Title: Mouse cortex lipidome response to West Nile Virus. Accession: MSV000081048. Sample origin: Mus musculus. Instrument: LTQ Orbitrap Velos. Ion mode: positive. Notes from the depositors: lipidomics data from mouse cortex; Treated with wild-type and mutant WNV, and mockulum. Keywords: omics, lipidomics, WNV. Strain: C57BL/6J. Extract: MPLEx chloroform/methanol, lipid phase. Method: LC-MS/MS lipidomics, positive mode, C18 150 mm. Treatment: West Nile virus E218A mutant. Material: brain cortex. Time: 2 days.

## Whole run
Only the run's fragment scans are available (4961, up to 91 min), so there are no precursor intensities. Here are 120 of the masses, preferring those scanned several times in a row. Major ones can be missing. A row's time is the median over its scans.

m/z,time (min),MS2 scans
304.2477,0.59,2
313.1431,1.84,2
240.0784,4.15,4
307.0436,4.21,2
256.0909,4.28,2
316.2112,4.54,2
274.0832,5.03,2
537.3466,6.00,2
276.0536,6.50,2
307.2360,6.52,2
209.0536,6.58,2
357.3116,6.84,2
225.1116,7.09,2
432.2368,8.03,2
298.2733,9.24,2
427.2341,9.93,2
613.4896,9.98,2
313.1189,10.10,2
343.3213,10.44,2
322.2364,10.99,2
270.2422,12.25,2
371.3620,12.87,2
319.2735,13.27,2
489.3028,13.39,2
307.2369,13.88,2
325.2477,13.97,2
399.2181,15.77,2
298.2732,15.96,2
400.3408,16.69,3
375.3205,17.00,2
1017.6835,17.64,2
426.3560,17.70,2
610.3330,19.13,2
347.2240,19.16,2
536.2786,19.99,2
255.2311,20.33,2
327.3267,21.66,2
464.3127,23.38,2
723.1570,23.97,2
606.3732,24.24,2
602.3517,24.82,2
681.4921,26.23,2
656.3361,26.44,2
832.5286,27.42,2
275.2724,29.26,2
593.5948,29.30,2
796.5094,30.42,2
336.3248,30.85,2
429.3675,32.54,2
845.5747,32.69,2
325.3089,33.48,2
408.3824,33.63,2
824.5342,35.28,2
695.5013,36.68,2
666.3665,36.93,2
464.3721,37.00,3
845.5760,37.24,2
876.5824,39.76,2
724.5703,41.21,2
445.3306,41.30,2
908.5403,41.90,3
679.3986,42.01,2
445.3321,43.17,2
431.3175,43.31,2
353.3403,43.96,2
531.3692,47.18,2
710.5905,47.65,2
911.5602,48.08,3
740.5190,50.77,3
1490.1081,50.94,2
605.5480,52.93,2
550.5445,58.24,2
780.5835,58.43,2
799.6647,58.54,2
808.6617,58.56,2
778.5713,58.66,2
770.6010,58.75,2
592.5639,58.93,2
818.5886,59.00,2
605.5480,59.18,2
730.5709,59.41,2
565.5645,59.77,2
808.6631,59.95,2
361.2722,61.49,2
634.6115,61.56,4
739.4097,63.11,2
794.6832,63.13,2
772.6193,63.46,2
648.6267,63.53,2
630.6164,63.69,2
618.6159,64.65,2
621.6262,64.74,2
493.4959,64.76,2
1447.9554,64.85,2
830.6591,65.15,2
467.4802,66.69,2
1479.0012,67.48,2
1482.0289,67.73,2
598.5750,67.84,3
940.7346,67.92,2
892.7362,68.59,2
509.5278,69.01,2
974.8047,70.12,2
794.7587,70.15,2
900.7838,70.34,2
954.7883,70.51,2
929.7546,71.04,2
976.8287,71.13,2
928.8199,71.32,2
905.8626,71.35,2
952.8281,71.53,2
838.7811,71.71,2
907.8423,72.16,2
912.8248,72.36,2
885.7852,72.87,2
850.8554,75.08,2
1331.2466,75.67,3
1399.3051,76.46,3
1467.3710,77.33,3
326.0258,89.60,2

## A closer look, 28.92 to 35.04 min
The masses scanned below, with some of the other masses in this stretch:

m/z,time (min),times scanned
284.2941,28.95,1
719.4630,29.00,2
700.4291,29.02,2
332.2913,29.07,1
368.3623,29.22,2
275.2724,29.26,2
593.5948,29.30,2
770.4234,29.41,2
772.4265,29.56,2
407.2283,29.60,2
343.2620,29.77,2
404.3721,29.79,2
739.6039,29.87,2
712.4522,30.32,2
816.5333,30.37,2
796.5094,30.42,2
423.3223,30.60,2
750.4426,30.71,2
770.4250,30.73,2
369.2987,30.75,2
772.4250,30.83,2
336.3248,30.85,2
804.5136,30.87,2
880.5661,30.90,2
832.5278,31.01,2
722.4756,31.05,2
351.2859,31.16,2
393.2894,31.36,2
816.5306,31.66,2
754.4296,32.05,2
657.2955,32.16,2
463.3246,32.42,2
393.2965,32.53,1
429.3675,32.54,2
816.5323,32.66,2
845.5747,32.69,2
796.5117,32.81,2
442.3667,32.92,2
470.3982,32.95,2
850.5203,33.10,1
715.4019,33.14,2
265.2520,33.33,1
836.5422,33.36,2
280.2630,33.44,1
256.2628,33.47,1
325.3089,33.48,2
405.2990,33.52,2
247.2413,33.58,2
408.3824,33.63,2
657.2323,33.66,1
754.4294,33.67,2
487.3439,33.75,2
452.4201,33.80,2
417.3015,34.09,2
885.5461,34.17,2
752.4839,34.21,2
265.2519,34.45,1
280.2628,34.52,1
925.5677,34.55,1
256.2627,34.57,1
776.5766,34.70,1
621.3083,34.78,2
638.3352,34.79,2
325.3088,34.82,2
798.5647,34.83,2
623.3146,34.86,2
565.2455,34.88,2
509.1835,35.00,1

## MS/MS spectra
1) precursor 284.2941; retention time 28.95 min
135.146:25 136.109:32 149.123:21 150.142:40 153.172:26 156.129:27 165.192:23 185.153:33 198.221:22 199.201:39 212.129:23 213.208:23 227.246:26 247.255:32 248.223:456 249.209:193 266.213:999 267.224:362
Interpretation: Best ion formula, uncertain: C18H38NO+. This scan alone may not settle the call. Some main peaks are unassigned, so the spectrum may be mixed.

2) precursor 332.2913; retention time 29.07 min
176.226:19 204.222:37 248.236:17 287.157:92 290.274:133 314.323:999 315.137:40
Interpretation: Best ion formula, uncertain: C20H39NNaO+. Another ion of the same compound would help confirm this. Some main peaks are unassigned, so the spectrum may be mixed.

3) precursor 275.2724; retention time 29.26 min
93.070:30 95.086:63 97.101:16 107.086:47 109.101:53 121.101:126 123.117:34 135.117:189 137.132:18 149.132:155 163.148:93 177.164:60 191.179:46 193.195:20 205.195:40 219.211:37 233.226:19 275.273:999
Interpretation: Composition C20H35+; not identified further. Confidence 1.00. Likely class: Unsaturated hydrocarbons.
Peak formulas, by exact mass: 275.273 = precursor; 233.226 = C17H29+ (C3H6 lost); 219.211 = C16H27+ (C4H8 lost); 205.195 = C15H25+ (C5H10 lost); 193.195 = C14H25+ (C6H10 lost); 191.179 = C14H23+ (C6H12 lost); 177.164 = C13H21+ (C7H14 lost); 163.148 = C12H19+; 149.132 = C11H17+; 137.132 = C10H17+; 135.117 = C10H15+; 123.117 = C9H15+; 121.101 = C9H13+; 109.101 = C8H13+; 107.086 = C8H11+; 97.101 = C7H13+; 95.086 = C7H11+; 93.070 = C7H9+

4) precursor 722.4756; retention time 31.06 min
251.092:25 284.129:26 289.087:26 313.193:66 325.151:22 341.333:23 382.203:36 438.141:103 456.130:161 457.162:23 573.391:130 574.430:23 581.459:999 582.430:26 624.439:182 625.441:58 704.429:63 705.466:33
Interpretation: [M+H]+ of PE 35:6, C40H68NO8P (rule-based lipid annotation). Only the total of carbons and double bonds is known.
Peak formulas, by exact mass: 624.439 = C35H63NO6P+ (C5H6O2 lost); 581.459 = C38H61O4+; 573.391 = C31H58O7P+; 313.193 = C17H30O3P+

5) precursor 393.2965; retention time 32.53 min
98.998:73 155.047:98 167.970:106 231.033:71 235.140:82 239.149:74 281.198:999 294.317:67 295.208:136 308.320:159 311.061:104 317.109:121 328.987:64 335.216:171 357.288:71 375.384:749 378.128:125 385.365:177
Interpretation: Best ion formula, uncertain: C22H42NaO4+. This scan alone may not settle the call.

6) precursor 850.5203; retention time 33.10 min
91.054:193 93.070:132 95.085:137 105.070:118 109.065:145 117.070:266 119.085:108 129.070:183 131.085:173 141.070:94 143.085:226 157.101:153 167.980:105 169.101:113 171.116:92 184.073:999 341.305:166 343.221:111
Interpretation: Probably PS 40:7;O, C46H76NO11P, as [M+H]+. Confidence 0.90.
Peak formulas, by exact mass: 341.305 = C21H41O3+; 184.073 = C5H15NO4P+; 171.116 = C13H15+; 169.101 = C13H13+; 157.101 = C12H13+; 143.085 = C11H11+; 141.070 = C11H9+; 131.085 = C10H11+; 129.070 = C10H9+; 119.085 = C9H11+; 117.070 = C9H9+; 109.065 = C7H9O+; 105.070 = C8H9+; 95.085 = C7H11+; 93.070 = C7H9+; 91.054 = C7H7+

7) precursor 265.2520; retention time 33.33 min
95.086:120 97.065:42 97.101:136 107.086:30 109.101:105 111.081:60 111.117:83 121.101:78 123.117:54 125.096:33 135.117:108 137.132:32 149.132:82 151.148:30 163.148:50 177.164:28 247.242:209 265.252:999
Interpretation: Composition C18H33O+; not identified further. Confidence 1.00.
Peak formulas, by exact mass: 265.252 = precursor; 247.242 = C18H31+ (H2O lost); 177.164 = C13H21+ (C5H12O lost); 163.148 = C12H19+; 151.148 = C11H19+; 149.132 = C11H17+; 137.132 = C10H17+; 135.117 = C10H15+; 125.096 = C8H13O+; 123.117 = C9H15+; 121.101 = C9H13+; 111.117 = C8H15+; 111.081 = C7H11O+; 109.101 = C8H13+; 107.086 = C8H11+; 97.101 = C7H13+; 97.065 = C6H9O+; 95.086 = C7H11+

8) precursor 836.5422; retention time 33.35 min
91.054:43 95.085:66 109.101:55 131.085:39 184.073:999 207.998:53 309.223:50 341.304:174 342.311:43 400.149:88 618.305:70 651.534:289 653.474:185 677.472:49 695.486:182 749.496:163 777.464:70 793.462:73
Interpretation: Lipid PS 40:6 (C46H78NO10P, [M+H]+); chains and positions are not fixed. Confidence 0.91.
Peak formulas, by exact mass: 653.474 = C34H70O9P+; 341.304 = C21H41O3+; 184.073 = C5H15NO4P+; 109.101 = C8H13+; 95.085 = C7H11+; 91.054 = C7H7+

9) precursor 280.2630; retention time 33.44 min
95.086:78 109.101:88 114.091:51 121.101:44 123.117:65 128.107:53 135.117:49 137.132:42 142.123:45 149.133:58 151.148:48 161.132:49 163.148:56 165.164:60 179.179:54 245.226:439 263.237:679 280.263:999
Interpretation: Composition C18H34NO+; not identified further. Confidence 1.00.
Peak formulas, by exact mass: 280.263 = precursor; 263.237 = C18H31O+ (NH3 lost); 245.226 = C18H29+ (H2O + NH3 lost); 179.179 = C13H23+; 165.164 = C12H21+; 163.148 = C12H19+; 151.148 = C11H19+; 149.133 = C11H17+; 142.123 = C8H16NO+; 137.132 = C10H17+; 135.117 = C10H15+; 128.107 = C7H14NO+; 123.117 = C9H15+; 121.101 = C9H13+; 114.091 = C6H12NO+; 109.101 = C8H13+; 95.086 = C7H11+

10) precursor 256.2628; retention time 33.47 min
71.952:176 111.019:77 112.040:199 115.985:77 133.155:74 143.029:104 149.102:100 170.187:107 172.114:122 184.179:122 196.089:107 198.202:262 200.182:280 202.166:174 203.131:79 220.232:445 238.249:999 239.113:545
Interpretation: Best ion formula, uncertain: C16H34NO+. Some main peaks are unassigned, so the spectrum may be mixed.

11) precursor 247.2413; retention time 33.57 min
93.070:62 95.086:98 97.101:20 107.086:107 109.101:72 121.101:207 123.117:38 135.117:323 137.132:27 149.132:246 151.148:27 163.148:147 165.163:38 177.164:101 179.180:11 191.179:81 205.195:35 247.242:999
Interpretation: Composition C18H31+; not identified further. Confidence 1.00.
Peak formulas, by exact mass: 247.242 = precursor; 205.195 = C15H25+ (C3H6 lost); 191.179 = C14H23+ (C4H8 lost); 177.164 = C13H21+ (C5H10 lost); 165.163 = C12H21+ (C6H10 lost); 163.148 = C12H19+ (C6H12 lost); 151.148 = C11H19+ (C7H12 lost); 149.132 = C11H17+ (C7H14 lost); 137.132 = C10H17+; 135.117 = C10H15+; 123.117 = C9H15+; 121.101 = C9H13+; 109.101 = C8H13+; 107.086 = C8H11+; 97.101 = C7H13+; 95.086 = C7H11+; 93.070 = C7H9+

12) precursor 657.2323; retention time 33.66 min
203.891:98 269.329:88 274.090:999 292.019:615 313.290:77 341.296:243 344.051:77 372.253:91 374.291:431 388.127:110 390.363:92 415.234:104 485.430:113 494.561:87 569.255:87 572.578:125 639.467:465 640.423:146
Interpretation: Best ion formula, uncertain: C25H41N2O18+. Confidence 0.58.
Peak formulas, by exact mass: 569.255 = C23H41N2O14+ (C2O4 lost); 415.234 = C21H35O8+; 292.019 = C8H8N2O10+•

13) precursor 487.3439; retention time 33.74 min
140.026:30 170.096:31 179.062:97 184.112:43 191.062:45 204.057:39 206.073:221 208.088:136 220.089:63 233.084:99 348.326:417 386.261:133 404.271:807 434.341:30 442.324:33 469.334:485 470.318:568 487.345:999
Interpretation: Neutral losses: NH3 to 470.318, H2O to 469.334. Formula candidates: C30H48ClN2O+ 0.26. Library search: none.

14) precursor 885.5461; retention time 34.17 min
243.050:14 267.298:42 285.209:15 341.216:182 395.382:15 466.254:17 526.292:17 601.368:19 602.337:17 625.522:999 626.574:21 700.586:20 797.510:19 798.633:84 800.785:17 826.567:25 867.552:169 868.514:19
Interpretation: Best ion formula, uncertain: C47H82O13P+.

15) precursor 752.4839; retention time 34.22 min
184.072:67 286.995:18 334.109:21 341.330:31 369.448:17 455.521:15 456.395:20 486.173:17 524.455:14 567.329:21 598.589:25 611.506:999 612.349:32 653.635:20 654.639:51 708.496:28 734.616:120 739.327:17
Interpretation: Best ion formula, uncertain: C41H71NO9P+. This scan alone may not settle the call. Confidence 0.88.
Peak formulas, by exact mass: 611.506 = C40H67O4+

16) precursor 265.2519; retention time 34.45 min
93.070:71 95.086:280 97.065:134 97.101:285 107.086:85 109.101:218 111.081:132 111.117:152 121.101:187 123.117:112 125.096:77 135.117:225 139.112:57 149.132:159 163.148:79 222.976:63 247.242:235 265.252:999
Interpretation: Composition C18H33O+; not identified further. Confidence 1.00.
Peak formulas, by exact mass: 265.252 = precursor; 247.242 = C18H31+ (H2O lost); 163.148 = C12H19+; 149.132 = C11H17+; 139.112 = C9H15O+; 135.117 = C10H15+; 125.096 = C8H13O+; 123.117 = C9H15+; 121.101 = C9H13+; 111.117 = C8H15+; 111.081 = C7H11O+; 109.101 = C8H13+; 107.086 = C8H11+; 97.101 = C7H13+; 97.065 = C6H9O+; 95.086 = C7H11+; 93.070 = C7H9+

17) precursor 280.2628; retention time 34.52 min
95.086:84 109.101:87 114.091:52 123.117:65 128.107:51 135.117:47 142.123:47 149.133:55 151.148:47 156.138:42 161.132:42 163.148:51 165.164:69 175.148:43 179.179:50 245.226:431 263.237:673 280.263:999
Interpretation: Composition C18H34NO+; not identified further. Confidence 1.00.
Peak formulas, by exact mass: 280.263 = precursor; 263.237 = C18H31O+ (NH3 lost); 245.226 = C18H29+ (H2O + NH3 lost); 179.179 = C13H23+; 165.164 = C12H21+; 163.148 = C12H19+; 156.138 = C9H18NO+; 151.148 = C11H19+; 149.133 = C11H17+; 142.123 = C8H16NO+; 135.117 = C10H15+; 128.107 = C7H14NO+; 123.117 = C9H15+; 114.091 = C6H12NO+; 109.101 = C8H13+; 95.086 = C7H11+

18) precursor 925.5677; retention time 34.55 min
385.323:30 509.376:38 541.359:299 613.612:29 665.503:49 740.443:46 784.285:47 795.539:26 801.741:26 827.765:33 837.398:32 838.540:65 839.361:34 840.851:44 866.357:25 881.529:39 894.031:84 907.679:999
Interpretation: Best ion formula, uncertain: C52H82N2O10P+. Another ion of the same compound would help confirm this. Some main peaks are unassigned, so the spectrum may be mixed.

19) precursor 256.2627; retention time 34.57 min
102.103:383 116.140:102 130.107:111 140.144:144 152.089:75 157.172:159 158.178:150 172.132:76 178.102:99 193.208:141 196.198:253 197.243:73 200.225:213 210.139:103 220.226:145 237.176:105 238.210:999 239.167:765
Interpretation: Best ion formula, uncertain: C16H34NO+. Some main peaks are unassigned, so the spectrum may be mixed.

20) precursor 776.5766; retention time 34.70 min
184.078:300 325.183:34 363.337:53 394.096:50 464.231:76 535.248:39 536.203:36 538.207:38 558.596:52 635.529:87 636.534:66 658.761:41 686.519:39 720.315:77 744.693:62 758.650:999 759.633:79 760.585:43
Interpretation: Best ion formula, uncertain: C42H83NO9P+. Some main peaks are unassigned, so the spectrum may be mixed.

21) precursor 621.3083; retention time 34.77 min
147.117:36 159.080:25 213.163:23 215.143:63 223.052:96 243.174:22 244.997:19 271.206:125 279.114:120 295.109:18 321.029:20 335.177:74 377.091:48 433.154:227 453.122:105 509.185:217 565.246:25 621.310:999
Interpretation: C33H51O7P2+; most likely C33H50O7P2 as [M+H]+. No structure assigned. Confidence 0.96.
Peak formulas, by exact mass: 621.310 = precursor; 565.246 = C29H43O7P2+ (C4H8 lost); 509.185 = C25H35O7P2+; 453.122 = C21H27O7P2+; 433.154 = C19H31O7P2+; 377.091 = C15H23O7P2+; 335.177 = C19H28O3P+; 321.029 = C11H15O7P2+; 295.109 = C15H20O4P+; 279.114 = C15H20O3P+; 271.206 = C19H27O+; 244.997 = C5H11O7P2+; 243.174 = C17H23O+; 223.052 = C11H12O3P+; 215.143 = C15H19O+; 213.163 = C16H21+; 159.080 = C11H11O+; 147.117 = C11H15+

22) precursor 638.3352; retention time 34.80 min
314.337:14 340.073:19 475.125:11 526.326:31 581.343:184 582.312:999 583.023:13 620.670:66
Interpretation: Comes out with scan 21, and the two masses fit one molecule, C33H50O7P2, as [M+H]+ there and [M+NH4]+ here. So this ion is probably C33H54NO7P2+.
Peak formulas, by exact mass: 582.312 = C30H50NO6P2+ (C3H4O lost)

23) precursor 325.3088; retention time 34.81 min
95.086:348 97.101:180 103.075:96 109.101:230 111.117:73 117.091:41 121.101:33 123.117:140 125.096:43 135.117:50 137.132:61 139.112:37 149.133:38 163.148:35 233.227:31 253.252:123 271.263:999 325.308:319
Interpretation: Composition C21H41O2+; not identified further. Confidence 0.94.
Ranked candidates: cyclobutyl heptadecanoate, CCCCCCCCCCCCCCCCC(=O)OC1CCC1 as [M+H]+ 0.18; CCCCCCCCCCCCCCCCC(=O)OC(C)C(C)O as [M+H-H2O]+ 0.03; other 0.79
Peak formulas, by exact mass: 325.308 = precursor; 271.263 = C17H35O2+ (C4H6 lost); 253.252 = C17H33O+ (C4H8O lost); 137.132 = C10H17+; 135.117 = C10H15+; 125.096 = C8H13O+; 123.117 = C9H15+; 117.091 = C6H13O2+; 111.117 = C8H15+; 109.101 = C8H13+; 103.075 = C5H11O2+; 97.101 = C7H13+; 95.086 = C7H11+

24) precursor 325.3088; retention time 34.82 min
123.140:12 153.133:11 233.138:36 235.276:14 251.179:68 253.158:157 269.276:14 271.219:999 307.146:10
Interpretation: Composition C21H41O2+; not identified further. This scan alone may not settle the call. Some main peaks are unassigned, so the spectrum may be mixed.

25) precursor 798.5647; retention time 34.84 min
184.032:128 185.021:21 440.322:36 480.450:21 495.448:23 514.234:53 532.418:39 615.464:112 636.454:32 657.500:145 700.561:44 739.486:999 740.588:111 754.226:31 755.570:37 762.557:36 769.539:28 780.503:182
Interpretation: Best ion formula, uncertain: C44H81NO9P+. This scan alone may not settle the call.

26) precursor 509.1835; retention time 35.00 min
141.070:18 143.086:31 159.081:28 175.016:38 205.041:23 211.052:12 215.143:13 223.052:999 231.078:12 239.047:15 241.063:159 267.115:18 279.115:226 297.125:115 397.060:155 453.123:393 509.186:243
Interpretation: Likely metal adduct ion. Confidence 0.66.

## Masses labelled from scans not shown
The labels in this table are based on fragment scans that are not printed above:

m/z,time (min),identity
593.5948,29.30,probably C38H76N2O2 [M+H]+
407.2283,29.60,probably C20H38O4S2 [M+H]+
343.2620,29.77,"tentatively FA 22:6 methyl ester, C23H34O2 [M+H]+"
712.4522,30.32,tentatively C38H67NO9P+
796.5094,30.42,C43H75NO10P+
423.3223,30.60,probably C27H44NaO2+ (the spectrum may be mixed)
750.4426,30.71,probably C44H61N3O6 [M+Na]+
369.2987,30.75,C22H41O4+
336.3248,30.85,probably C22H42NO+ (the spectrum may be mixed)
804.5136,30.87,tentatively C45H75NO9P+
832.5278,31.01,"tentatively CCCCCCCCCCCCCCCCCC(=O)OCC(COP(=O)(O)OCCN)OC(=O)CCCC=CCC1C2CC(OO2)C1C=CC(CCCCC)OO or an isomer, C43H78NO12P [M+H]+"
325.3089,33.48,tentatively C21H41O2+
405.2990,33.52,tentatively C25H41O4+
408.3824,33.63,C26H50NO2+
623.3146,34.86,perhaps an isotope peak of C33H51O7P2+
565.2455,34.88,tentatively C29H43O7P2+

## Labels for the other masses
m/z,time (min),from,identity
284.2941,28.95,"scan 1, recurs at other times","tentatively C18H38NO+ (the spectrum may be mixed) (perhaps background, or a peak's tail)"
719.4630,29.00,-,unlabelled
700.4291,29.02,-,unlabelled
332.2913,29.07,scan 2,tentatively C20H39NNaO+ (the spectrum may be mixed)
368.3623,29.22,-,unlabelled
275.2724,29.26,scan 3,C20H35+
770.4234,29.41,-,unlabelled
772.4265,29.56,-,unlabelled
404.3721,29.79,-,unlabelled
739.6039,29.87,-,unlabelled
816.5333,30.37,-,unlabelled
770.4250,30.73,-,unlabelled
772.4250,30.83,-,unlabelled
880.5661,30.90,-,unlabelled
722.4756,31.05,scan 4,"PE 35:6, C40H68NO8P [M+H]+"
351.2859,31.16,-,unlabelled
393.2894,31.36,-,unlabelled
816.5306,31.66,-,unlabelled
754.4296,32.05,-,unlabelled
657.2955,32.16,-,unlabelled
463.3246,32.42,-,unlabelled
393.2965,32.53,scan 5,tentatively C22H42NaO4+
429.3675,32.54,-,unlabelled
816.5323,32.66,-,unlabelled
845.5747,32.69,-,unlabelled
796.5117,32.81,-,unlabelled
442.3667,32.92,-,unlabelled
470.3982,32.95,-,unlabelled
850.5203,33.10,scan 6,"likely PS 40:7;O, C46H76NO11P [M+H]+"
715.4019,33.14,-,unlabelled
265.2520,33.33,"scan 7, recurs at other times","C18H33O+ (perhaps background, or a peak's tail)"
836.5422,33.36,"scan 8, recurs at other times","PS 40:6, C46H78NO10P [M+H]+ (perhaps background, or a peak's tail)"
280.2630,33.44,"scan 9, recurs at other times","C18H34NO+ (perhaps background, or a peak's tail)"
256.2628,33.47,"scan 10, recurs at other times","tentatively C16H34NO+ (the spectrum may be mixed) (perhaps background, or a peak's tail)"
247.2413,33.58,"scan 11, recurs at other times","C18H31+ (perhaps background, or a peak's tail)"
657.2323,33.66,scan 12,tentatively C25H41N2O18+
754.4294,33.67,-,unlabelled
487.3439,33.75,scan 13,unlabelled
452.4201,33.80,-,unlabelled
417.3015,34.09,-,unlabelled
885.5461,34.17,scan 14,tentatively C47H82O13P+
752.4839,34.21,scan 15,tentatively C41H71NO9P+
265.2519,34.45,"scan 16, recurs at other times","C18H33O+ (perhaps background, or a peak's tail)"
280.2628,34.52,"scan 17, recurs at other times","C18H34NO+ (perhaps background, or a peak's tail)"
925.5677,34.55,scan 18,tentatively C52H82N2O10P+ (the spectrum may be mixed)
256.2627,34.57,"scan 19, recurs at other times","tentatively C16H34NO+ (the spectrum may be mixed) (perhaps background, or a peak's tail)"
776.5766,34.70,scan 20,tentatively C42H83NO9P+ (the spectrum may be mixed)
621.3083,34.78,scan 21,probably C33H50O7P2 [M+H]+
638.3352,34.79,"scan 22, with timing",probably [M+NH4]+ of the molecule that gives 621.3083 (C33H50O7P2)
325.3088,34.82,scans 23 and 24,C21H41O2+
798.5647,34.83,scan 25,tentatively C44H81NO9P+
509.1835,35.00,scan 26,probably a metal adduct ion

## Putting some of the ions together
- At 34.78 min, 2 masses probably come from one molecule, C33H50O7P2: 621.3083 [M+H]+ and 638.3352 [M+NH4]+.